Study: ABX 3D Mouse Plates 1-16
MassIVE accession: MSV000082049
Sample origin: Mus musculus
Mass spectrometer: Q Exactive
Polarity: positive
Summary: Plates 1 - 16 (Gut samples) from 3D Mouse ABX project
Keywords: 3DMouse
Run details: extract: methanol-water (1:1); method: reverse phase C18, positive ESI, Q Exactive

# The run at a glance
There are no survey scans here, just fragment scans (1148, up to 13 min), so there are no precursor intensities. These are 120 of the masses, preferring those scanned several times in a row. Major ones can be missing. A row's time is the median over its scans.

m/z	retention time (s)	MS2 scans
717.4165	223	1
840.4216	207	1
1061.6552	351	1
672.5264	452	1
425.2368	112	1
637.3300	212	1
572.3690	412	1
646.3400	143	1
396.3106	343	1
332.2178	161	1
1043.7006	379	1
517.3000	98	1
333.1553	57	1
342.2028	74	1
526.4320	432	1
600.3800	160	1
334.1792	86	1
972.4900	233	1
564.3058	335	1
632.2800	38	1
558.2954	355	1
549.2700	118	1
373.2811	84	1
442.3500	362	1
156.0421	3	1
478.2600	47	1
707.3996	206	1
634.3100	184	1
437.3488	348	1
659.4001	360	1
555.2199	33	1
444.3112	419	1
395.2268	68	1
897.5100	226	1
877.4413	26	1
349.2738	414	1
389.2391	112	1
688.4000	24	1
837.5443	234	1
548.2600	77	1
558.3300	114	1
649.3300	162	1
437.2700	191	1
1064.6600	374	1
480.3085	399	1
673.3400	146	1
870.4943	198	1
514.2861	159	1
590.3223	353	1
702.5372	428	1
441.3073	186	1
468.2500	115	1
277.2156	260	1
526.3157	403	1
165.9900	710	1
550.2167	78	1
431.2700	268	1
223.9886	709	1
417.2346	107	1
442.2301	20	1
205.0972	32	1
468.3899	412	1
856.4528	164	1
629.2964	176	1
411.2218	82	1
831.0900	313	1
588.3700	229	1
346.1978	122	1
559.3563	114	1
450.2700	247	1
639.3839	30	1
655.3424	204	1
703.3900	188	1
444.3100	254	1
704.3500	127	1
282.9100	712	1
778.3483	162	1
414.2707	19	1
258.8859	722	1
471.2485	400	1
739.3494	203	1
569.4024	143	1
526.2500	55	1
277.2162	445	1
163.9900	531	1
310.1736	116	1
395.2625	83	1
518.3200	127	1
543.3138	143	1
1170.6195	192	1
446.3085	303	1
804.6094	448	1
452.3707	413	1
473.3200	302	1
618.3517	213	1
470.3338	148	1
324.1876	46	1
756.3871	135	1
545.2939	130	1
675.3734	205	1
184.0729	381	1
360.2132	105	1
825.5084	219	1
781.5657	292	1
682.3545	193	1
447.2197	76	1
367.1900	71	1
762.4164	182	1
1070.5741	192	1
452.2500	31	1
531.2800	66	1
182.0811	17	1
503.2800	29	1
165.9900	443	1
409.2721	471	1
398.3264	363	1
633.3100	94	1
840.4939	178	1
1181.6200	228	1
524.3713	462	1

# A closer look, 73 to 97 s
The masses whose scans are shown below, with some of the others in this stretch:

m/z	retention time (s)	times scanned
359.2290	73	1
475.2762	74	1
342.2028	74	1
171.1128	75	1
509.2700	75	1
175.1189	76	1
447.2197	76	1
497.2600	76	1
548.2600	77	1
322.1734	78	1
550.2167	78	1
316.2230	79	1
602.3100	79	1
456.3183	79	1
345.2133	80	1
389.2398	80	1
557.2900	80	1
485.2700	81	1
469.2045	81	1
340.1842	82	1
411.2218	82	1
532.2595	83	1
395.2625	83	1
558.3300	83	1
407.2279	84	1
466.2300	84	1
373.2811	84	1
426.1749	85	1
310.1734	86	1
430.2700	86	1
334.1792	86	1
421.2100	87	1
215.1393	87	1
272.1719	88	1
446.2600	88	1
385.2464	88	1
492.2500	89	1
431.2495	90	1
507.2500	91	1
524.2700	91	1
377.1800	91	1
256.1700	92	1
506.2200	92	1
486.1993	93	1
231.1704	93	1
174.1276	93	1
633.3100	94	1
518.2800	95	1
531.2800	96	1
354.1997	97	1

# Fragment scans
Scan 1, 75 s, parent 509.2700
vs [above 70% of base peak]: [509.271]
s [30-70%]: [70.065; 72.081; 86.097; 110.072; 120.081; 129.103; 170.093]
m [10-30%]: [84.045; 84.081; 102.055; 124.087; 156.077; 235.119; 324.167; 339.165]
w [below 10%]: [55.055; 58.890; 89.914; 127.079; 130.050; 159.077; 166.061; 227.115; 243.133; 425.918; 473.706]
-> Likely formula C23H36N6O7 ([M+H]+, ion C23H37N6O7+). Likely class: Polypeptides. A better scan would help confirm this.
Ranked candidates for C23H36N6O7 [M+H]+: CCC(C)C(NC(=O)C1CCCN1)C(=O)NC(CCC(=O)O)C(=O)NC(Cc1cn(C)cn1)C(=O)O (in silico) (0.13); CC(C)CC(NC(=O)C1CCCN1)C(=O)NC(CCC(=O)O)C(=O)NC(Cc1cn(C)cn1)C(=O)O (in silico) (0.04); other (0.83)
Assigned peaks: 55.055 C4H7+; 70.065 C4H8N+; 72.081 C4H10N+; 84.045 C4H6NO+; 84.081 C5H10N+; 86.097 C5H12N+; 102.055 C4H8NO2+; 110.072 C5H8N3+; 124.087 C6H10N3+; 130.050 C5H8NO3+; 156.077 C6H10N3O2+; 159.077 C6H11N2O3+; 166.061 C7H8N3O2+; 170.093 C7H12N3O2+; 227.115 C9H15N4O3+; 235.119 C11H15N4O2+; 243.133 C11H19N2O4+; 324.167 C14H22N5O4+; 339.165 C15H23N4O5+; 509.271 precursor

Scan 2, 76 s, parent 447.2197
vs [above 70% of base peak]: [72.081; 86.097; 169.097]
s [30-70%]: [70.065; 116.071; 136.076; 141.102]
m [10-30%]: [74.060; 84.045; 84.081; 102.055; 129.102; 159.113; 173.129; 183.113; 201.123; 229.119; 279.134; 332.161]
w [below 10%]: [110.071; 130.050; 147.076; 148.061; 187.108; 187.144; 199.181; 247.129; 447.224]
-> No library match. Candidate ion formulas, none certain: C17H31N6O8+, score 0.26. Small ions: 173.129 C8H17N2O2+, 169.097 C8H13N2O2+, 159.113 C7H15N2O2+, 148.061 C5H10NO4+, 147.076 C5H11N2O3+, 141.102 C7H13N2O+, 136.076 C8H10NO+, 130.050 C5H8NO3+, 116.071 C5H10NO2+, 110.071 C5H8N3+, 102.055 C4H8NO2+, 86.097 C5H12N+, 84.081 C5H10N+, 84.045 C4H6NO+, 74.060 C3H8NO+, 72.081 C4H10N+, 70.065 C4H8N+.

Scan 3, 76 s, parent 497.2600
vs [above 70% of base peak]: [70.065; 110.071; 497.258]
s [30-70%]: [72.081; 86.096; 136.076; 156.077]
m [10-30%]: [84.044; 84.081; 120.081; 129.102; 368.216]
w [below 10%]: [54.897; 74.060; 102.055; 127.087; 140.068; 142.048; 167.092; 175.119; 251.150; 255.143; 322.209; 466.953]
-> Likely formula C21H38N4O8 ([M+Na]+, ion C21H38N4NaO8+). Another ion of the same compound would help confirm this.
Assigned peaks: 70.065 C4H8N+; 72.081 C4H10N+; 74.060 C3H8NO+; 84.044 C4H6NO+; 84.081 C5H10N+; 86.096 C5H12N+; 102.055 C4H8NO2+; 110.071 C5H8N3+; 127.087 C6H11N2O+; 136.076 C8H10NO+; 140.068 C5H11NNaO2+; 142.048 C4H9NNaO3+; 156.077 C6H10N3O2+; 175.119 C6H15N4O2+; 255.143 C9H20N4NaO3+; 322.209 C15H29N3NaO3+; 368.216 C16H31N3NaO5+; 497.258 precursor

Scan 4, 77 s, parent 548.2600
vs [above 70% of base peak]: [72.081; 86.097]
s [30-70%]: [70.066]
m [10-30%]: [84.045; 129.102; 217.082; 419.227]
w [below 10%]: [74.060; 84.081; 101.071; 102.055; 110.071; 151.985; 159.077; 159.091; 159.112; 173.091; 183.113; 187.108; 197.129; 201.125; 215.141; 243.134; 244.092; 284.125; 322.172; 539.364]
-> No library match. Candidate ion formulas, none certain: C27H38N3O9+, score 0.25. Small ions: 159.091 C10H11N2+, 159.077 C6H11N2O3+, 110.071 C5H8N3+, 102.055 C4H8NO2+, 101.071 C4H9N2O+, 86.097 C5H12N+, 84.081 C5H10N+, 84.045 C4H6NO+, 74.060 C3H8NO+, 72.081 C4H10N+, 70.066 C4H8N+.

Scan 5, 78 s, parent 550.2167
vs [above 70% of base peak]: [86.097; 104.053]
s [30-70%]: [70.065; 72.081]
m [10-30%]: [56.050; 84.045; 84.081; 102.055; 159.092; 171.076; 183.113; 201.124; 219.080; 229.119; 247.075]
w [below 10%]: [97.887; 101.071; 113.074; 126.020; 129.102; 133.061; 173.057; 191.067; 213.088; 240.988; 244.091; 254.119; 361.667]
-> Likely formula C21H35N5O10S ([M+H]+, ion C21H36N5O10S+).
Assigned peaks: 56.050 C3H6N+; 70.065 C4H8N+; 72.081 C4H10N+; 84.045 C4H6NO+; 84.081 C5H10N+; 86.097 C5H12N+; 101.071 C4H9N2O+; 102.055 C4H8NO2+; 104.053 C4H10NS+; 133.061 C4H9N2O3+; 159.092 C10H11N2+; 171.076 C7H11N2O3+; 183.113 C9H15N2O2+; 191.067 C6H11N2O5+; 201.124 C9H17N2O3+; 213.088 C9H13N2O4+; 229.119 C10H17N2O4+; 244.091 C13H14N3S+

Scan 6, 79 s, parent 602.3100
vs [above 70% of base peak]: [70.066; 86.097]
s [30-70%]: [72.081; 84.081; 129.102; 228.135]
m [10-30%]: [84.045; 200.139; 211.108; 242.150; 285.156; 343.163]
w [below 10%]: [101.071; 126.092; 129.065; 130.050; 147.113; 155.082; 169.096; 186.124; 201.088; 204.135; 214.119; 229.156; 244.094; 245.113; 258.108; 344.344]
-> Best ion formula, uncertain: C28H48N3O9S+. The call may need more than this one scan.
Assigned peaks: 70.066 C4H8N+; 72.081 C4H10N+; 84.045 C4H6NO+; 84.081 C5H10N+; 86.097 C5H12N+; 101.071 C4H9N2O+; 126.092 C7H12NO+; 130.050 C5H8NO3+; 147.113 C6H15N2O2+; 155.082 C7H11N2O2+; 186.124 C8H16N3O2+; 200.139 C9H18N3O2+; 201.088 C8H13N2O4+; 204.135 C8H18N3O3+; 211.108 C10H15N2O3+; 214.119 C9H16N3O3+; 228.135 C10H18N3O3+; 229.156 C11H21N2O3+; 242.150 C11H20N3O3+; 245.113 C10H17N2O5+; 258.108 C10H16N3O5+; 285.156 C18H23NS+•; 343.163 C16H25NO7+•

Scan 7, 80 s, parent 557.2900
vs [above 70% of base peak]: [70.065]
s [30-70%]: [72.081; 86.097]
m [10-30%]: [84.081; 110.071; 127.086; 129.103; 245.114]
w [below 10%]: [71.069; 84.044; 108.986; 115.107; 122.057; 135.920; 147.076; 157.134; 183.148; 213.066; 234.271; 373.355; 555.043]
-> Best ion formula, uncertain: C22H42N6NaO9+. Another ion of the same compound would help confirm this.
Assigned peaks: 70.065 C4H8N+; 72.081 C4H10N+; 84.044 C4H6NO+; 84.081 C5H10N+; 86.097 C5H12N+; 110.071 C5H8N3+; 122.057 C5H9NNaO+; 127.086 C6H11N2O+; 147.076 C5H11N2O3+; 157.134 C8H17N2O+; 213.066 C12H9N2O2+

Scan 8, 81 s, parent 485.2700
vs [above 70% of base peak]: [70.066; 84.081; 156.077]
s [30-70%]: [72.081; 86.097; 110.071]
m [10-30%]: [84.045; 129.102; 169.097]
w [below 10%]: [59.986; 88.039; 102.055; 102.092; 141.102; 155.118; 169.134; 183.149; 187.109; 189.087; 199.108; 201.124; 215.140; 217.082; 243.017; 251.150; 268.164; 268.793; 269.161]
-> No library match. No confident formula. Small ions: 169.097 C8H13N2O2+, 156.077 C6H10N3O2+, 155.118 C8H15N2O+, 110.071 C5H8N3+, 102.055 C4H8NO2+, 86.097 C5H12N+, 84.081 C5H10N+, 84.045 C4H6NO+, 72.081 C4H10N+, 70.066 C4H8N+.

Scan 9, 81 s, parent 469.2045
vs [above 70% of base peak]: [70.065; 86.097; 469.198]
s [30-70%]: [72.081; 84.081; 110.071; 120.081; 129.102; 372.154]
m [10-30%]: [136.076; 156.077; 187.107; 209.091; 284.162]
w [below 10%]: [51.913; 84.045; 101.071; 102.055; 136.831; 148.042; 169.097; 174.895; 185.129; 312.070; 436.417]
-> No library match. No confident formula. Small ions: 169.097 C8H13N2O2+, 136.076 C8H10NO+, 110.071 C5H8N3+, 102.055 C4H8NO2+, 101.071 C4H9N2O+, 86.097 C5H12N+, 84.081 C5H10N+, 84.045 C4H6NO+, 72.081 C4H10N+, 70.065 C4H8N+.

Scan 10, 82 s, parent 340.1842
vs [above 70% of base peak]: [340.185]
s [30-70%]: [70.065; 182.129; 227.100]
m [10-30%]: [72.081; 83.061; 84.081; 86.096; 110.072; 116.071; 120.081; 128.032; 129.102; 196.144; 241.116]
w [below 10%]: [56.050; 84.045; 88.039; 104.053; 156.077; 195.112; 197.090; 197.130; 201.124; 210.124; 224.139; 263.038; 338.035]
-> Likely formula C14H27N3O5 ([M+Na]+, ion C14H27N3NaO5+).
Assigned peaks: 56.050 C3H6N+; 70.065 C4H8N+; 72.081 C4H10N+; 83.061 C4H7N2+; 84.045 C4H6NO+; 84.081 C5H10N+; 86.096 C5H12N+; 88.039 C3H6NO2+; 110.072 C5H8N3+; 116.071 C5H10NO2+; 128.032 C3H7NNaO3+; 156.077 C6H10N3O2+; 182.129 C9H16N3O+; 196.144 C10H18N3O+; 197.090 C7H14N2NaO3+; 201.124 C9H17N2O3+; 210.124 C10H16N3O2+; 224.139 C11H18N3O2+; 227.100 C8H16N2NaO4+; 241.116 C9H18N2NaO4+ (C5H9NO lost); 340.185 precursor

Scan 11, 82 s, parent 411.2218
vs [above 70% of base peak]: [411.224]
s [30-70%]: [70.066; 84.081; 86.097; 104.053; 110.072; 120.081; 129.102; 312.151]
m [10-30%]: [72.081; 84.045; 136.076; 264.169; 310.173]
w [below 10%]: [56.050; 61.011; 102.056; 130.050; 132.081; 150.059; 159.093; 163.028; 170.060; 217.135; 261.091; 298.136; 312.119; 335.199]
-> Likely formula C17H32N4O6 ([M+Na]+, ion C17H32N4NaO6+). A better scan would help confirm this.
Assigned peaks: 56.050 C3H6N+; 70.066 C4H8N+; 72.081 C4H10N+; 84.045 C4H6NO+; 84.081 C5H10N+; 86.097 C5H12N+; 102.056 C4H8NO2+; 110.072 C5H8N3+; 130.050 C5H8NO3+; 132.081 C9H10N+; 136.076 C8H10NO+; 159.093 C10H11N2+; 170.060 C11H8NO+; 264.169 C12H23N3NaO2+; 298.136 C11H21N3NaO5+; 310.173 C13H25N3NaO4+; 411.224 precursor

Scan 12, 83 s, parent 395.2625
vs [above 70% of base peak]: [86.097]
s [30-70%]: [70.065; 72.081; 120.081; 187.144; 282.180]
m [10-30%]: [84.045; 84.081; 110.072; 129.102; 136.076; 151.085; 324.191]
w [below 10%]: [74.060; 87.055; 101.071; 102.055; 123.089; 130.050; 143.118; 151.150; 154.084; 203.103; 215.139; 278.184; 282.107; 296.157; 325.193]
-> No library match. No confident formula. Small ions: 143.118 C7H15N2O+, 136.076 C8H10NO+, 130.050 C5H8NO3+, 110.072 C5H8N3+, 102.055 C4H8NO2+, 101.071 C4H9N2O+, 86.097 C5H12N+, 84.081 C5H10N+, 84.045 C4H6NO+, 74.060 C3H8NO+, 72.081 C4H10N+, 70.065 C4H8N+.

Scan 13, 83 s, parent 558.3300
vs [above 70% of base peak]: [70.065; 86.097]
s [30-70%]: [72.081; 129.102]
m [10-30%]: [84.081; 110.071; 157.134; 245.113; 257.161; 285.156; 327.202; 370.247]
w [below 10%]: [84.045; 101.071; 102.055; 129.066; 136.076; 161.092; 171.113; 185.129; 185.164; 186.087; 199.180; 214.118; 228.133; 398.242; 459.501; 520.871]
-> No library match. No confident formula. Small ions: 161.092 C6H13N2O3+, 157.134 C8H17N2O+, 136.076 C8H10NO+, 129.066 C5H9N2O2+, 110.071 C5H8N3+, 102.055 C4H8NO2+, 101.071 C4H9N2O+, 86.097 C5H12N+, 84.081 C5H10N+, 84.045 C4H6NO+, 72.081 C4H10N+, 70.065 C4H8N+.

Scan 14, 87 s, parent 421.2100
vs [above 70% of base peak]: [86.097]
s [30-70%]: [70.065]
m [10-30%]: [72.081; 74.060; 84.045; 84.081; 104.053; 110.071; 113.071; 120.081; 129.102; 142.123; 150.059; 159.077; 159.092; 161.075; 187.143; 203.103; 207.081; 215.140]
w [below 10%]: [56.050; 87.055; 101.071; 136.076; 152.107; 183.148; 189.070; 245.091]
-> Likely formula C17H32N4O6S ([M+H]+, ion C17H33N4O6S+).
Assigned peaks: 56.050 C3H6N+; 70.065 C4H8N+; 72.081 C4H10N+; 74.060 C3H8NO+; 84.045 C4H6NO+; 84.081 C5H10N+; 86.097 C5H12N+; 104.053 C4H10NS+; 110.071 C5H8N3+; 113.071 C5H9N2O+; 136.076 C8H10NO+; 142.123 C8H16NO+; 150.059 C5H12NO2S+; 152.107 C9H14NO+; 159.077 C6H11N2O3+; 159.092 C10H11N2+; 161.075 C6H13N2OS+; 187.143 C9H19N2O2+; 203.103 C8H15N2O4+; 215.140 C10H19N2O3+; 245.091 C5H17N4O5S+

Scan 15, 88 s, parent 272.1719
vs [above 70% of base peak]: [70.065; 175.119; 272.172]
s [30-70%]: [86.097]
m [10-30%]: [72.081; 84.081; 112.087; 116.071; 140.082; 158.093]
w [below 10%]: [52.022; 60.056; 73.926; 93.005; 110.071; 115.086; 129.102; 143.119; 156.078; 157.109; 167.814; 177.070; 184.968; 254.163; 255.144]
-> Likely formula C11H21N5O3 ([M+H]+, ion C11H22N5O3+). A better scan would help confirm this.
Ranked candidates for C11H21N5O3 [M+H]+: NC(N)=NCCCC(N)C(=O)OC(=O)C1CCCN1 (0.14); NC(N)=NCCCC(N)C(=O)N1CCCC1C(=O)O (0.06); Prolylarginine, N=C(N)NCCCC(NC(=O)C1CCCN1)C(=O)O (0.03); other (0.77)
Assigned peaks: 70.065 C4H8N+; 72.081 C4H10N+; 84.081 C5H10N+; 86.097 C5H12N+; 110.071 C5H8N3+; 112.087 C5H10N3+; 115.086 C5H11N2O+; 116.071 C5H10NO2+; 140.082 C6H10N3O+; 143.119 C7H15N2O+; 157.109 C6H13N4O+; 158.093 C6H12N3O2+; 175.119 C6H15N4O2+ (C5H7NO lost); 255.144 C11H19N4O3+ (NH3 lost); 272.172 precursor

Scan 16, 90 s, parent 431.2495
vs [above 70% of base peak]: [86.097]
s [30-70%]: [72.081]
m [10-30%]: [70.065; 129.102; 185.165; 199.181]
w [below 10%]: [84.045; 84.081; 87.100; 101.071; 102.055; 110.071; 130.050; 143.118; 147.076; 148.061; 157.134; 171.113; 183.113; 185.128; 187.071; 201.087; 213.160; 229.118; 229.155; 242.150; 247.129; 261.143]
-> [M+H]+ of C19H34N4O7; a weak lead is CCC(C)C(N)C(=O)NC(C)C(=O)NC(C(=O)NC(CCC(=O)O)C(=O)O)C(C)C or something close to it.
Assigned peaks: 70.065 C4H8N+; 72.081 C4H10N+; 84.045 C4H6NO+; 84.081 C5H10N+; 86.097 C5H12N+; 102.055 C4H8NO2+; 110.071 C5H8N3+; 130.050 C5H8NO3+; 143.118 C7H15N2O+; 147.076 C5H11N2O3+; 148.061 C5H10NO4+; 157.134 C8H17N2O+; 171.113 C8H15N2O2+; 183.113 C9H15N2O2+; 185.128 C9H17N2O2+; 185.165 C10H21N2O+; 199.181 C11H23N2O+; 201.087 C8H13N2O4+; 213.160 C11H21N2O2+; 229.118 C10H17N2O4+; 229.155 C11H21N2O3+; 242.150 C11H20N3O3+; 247.129 C10H19N2O5+

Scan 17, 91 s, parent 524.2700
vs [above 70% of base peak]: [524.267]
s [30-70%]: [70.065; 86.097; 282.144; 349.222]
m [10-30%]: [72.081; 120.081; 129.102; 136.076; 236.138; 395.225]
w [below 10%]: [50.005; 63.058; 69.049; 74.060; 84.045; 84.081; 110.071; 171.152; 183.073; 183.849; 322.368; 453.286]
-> Likely formula C22H39N5O8 ([M+Na]+, ion C22H39N5NaO8+).
Assigned peaks: 70.065 C4H8N+; 72.081 C4H10N+; 74.060 C3H8NO+; 84.045 C4H6NO+; 84.081 C5H10N+; 86.097 C5H12N+; 110.071 C5H8N3+; 136.076 C8H10NO+; 236.138 C10H19N3NaO2+; 395.225 C17H32N4NaO5+; 524.267 precursor

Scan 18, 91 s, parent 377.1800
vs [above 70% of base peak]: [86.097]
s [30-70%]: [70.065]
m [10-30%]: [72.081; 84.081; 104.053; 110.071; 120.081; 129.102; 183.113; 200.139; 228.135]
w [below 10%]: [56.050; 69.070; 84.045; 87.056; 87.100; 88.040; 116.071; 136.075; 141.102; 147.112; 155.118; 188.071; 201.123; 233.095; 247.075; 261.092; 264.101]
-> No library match. No confident formula. Small ions: 155.118 C8H15N2O+, 110.071 C5H8N3+, 86.097 C5H12N+, 84.081 C5H10N+, 72.081 C4H10N+, 70.065 C4H8N+, 56.050 C3H6N+.

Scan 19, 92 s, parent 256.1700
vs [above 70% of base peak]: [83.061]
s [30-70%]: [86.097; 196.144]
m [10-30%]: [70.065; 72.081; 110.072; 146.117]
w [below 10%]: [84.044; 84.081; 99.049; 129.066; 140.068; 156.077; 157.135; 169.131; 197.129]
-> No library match. No confident formula. Small ions: 86.097 C5H12N+, 84.081 C5H10N+, 84.044 C4H6NO+, 72.081 C4H10N+, 70.065 C4H8N+.

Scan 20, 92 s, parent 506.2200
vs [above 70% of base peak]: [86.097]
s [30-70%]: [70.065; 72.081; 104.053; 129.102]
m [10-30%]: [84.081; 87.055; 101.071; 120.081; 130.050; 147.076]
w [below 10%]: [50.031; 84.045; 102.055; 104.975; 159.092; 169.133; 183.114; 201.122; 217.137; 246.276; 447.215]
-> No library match. No confident formula. Small ions: 159.092 C10H11N2+, 147.076 C5H11N2O3+, 130.050 C5H8NO3+, 102.055 C4H8NO2+, 101.071 C4H9N2O+, 87.055 C3H7N2O+, 86.097 C5H12N+, 84.081 C5H10N+, 84.045 C4H6NO+, 72.081 C4H10N+, 70.065 C4H8N+.

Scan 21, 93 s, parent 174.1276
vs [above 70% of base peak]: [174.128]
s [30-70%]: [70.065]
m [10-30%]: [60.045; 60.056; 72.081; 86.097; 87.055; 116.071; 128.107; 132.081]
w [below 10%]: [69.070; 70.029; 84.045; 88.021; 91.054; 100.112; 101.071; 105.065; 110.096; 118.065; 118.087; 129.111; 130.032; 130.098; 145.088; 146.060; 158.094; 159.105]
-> Likely formula C12H15N ([M+H]+, ion C12H16N+).
Ranked candidates for C12H15N [M+H]+: 2,2,4-Trimethyl-1,2-dihydroquinoline, CC1=CC(C)(C)Nc2ccccc21 (0.17); other (0.83)
Assigned peaks: 69.070 C5H9+; 70.065 C4H8N+; 72.081 C4H10N+; 86.097 C5H12N+ (C7H4 lost); 118.065 C8H8N+ (C4H8 lost); 132.081 C9H10N+ (C3H6 lost); 145.088 C10H11N+•; 159.105 C11H13N+•; 174.128 precursor

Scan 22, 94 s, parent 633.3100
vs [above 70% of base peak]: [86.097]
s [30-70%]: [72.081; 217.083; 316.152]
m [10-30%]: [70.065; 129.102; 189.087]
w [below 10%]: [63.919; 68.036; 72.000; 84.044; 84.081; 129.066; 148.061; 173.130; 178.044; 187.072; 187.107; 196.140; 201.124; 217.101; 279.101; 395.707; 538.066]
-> Best ion formula, uncertain: C26H45N6O12+.
Assigned peaks: 70.065 C4H8N+; 72.081 C4H10N+; 84.044 C4H6NO+; 84.081 C5H10N+; 86.097 C5H12N+; 129.066 C5H9N2O2+; 148.061 C5H10NO4+; 189.087 C7H13N2O4+; 196.140 C5H18N5O3+; 201.124 C9H17N2O3+; 217.101 C17H13+; 279.101 C18H15O3+; 316.152 C13H22N3O6+

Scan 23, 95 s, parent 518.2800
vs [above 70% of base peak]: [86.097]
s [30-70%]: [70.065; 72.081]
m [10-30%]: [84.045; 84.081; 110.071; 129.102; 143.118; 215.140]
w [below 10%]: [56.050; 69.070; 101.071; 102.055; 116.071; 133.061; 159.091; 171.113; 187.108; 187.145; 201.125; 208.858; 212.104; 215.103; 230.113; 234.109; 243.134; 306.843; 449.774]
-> Likely formula C22H39N5O9 ([M+H]+, ion C22H40N5O9+). A better scan would help confirm this.
Assigned peaks: 70.065 C4H8N+; 72.081 C4H10N+; 84.045 C4H6NO+; 84.081 C5H10N+; 86.097 C5H12N+; 101.071 C4H9N2O+; 102.055 C4H8NO2+; 110.071 C5H8N3+; 133.061 C4H9N2O3+; 143.118 C7H15N2O+; 171.113 C8H15N2O2+; 187.108 C8H15N2O3+; 187.145 C9H19N2O2+; 212.104 C9H14N3O3+; 215.103 C9H15N2O4+; 215.140 C10H19N2O3+; 230.113 C9H16N3O4+; 234.109 C8H16N3O5+; 243.134 C11H19N2O4+

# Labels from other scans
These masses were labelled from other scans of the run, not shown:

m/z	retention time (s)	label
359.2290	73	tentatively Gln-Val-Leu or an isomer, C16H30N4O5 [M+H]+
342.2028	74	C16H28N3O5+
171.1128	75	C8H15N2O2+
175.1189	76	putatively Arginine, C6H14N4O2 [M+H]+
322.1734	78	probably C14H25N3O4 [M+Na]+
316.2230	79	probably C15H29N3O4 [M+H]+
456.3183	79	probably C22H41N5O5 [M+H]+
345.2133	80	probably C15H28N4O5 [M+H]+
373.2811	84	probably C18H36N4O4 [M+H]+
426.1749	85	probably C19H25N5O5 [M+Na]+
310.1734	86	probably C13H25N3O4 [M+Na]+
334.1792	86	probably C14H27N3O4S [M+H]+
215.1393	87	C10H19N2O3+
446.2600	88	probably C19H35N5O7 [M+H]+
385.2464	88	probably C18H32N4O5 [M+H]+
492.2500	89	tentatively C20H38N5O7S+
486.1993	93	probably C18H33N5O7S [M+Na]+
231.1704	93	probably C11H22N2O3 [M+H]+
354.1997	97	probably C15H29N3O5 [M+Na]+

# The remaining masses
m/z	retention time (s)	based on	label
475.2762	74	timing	probably [M+H]+ of the molecule that gives 497.2600 (C21H38N4O8)
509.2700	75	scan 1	probably C23H36N6O7 [M+H]+
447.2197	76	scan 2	unassigned
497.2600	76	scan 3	probably C21H38N4O8 [M+Na]+
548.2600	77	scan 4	unassigned
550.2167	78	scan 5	probably C21H35N5O10S [M+H]+
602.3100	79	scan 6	tentatively C28H48N3O9S+
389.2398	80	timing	probably [M+H]+ of the molecule that gives 411.2218 (C17H32N4O6)
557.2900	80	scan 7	tentatively C22H42N6NaO9+
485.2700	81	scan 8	unassigned
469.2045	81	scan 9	unassigned
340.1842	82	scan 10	probably C14H27N3O5 [M+Na]+
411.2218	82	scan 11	probably C17H32N4O6 [M+Na]+
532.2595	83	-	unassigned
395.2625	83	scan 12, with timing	probably [M+Na]+ of the molecule that gives 373.2811 (C18H36N4O4)
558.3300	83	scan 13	unassigned
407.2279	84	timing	probably [M+Na]+ of the molecule that gives 385.2464 (C18H32N4O5)
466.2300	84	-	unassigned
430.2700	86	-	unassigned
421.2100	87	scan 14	probably C17H32N4O6S [M+H]+
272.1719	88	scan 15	probably C11H21N5O3 [M+H]+
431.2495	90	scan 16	tentatively CCC(C)C(N)C(=O)NC(C)C(=O)NC(C(=O)NC(CCC(=O)O)C(=O)O)C(C)C or an isomer, C19H34N4O7 [M+H]+
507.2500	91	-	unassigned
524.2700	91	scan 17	probably C22H39N5O8 [M+Na]+
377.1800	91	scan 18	unassigned
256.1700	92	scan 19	unassigned
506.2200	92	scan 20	unassigned
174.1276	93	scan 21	probably C12H15N [M+H]+
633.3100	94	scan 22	tentatively C26H45N6O12+
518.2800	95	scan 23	probably C22H39N5O9 [M+H]+
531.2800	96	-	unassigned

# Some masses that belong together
- At 76 s, 2 masses probably come from one molecule, C21H38N4O8: 497.2600 [M+Na]+ and 475.2762 [M+H]+.
- At 82 s, 2 masses probably come from one molecule, C17H32N4O6: 411.2218 [M+Na]+ and 389.2398 [M+H]+.
- At 84 s, 2 masses probably come from one molecule, C18H36N4O4: 373.2811 [M+H]+ and 395.2625 [M+Na]+.
- At 88 s, 2 masses probably come from one molecule, C18H32N4O5: 385.2464 [M+H]+ and 407.2279 [M+Na]+.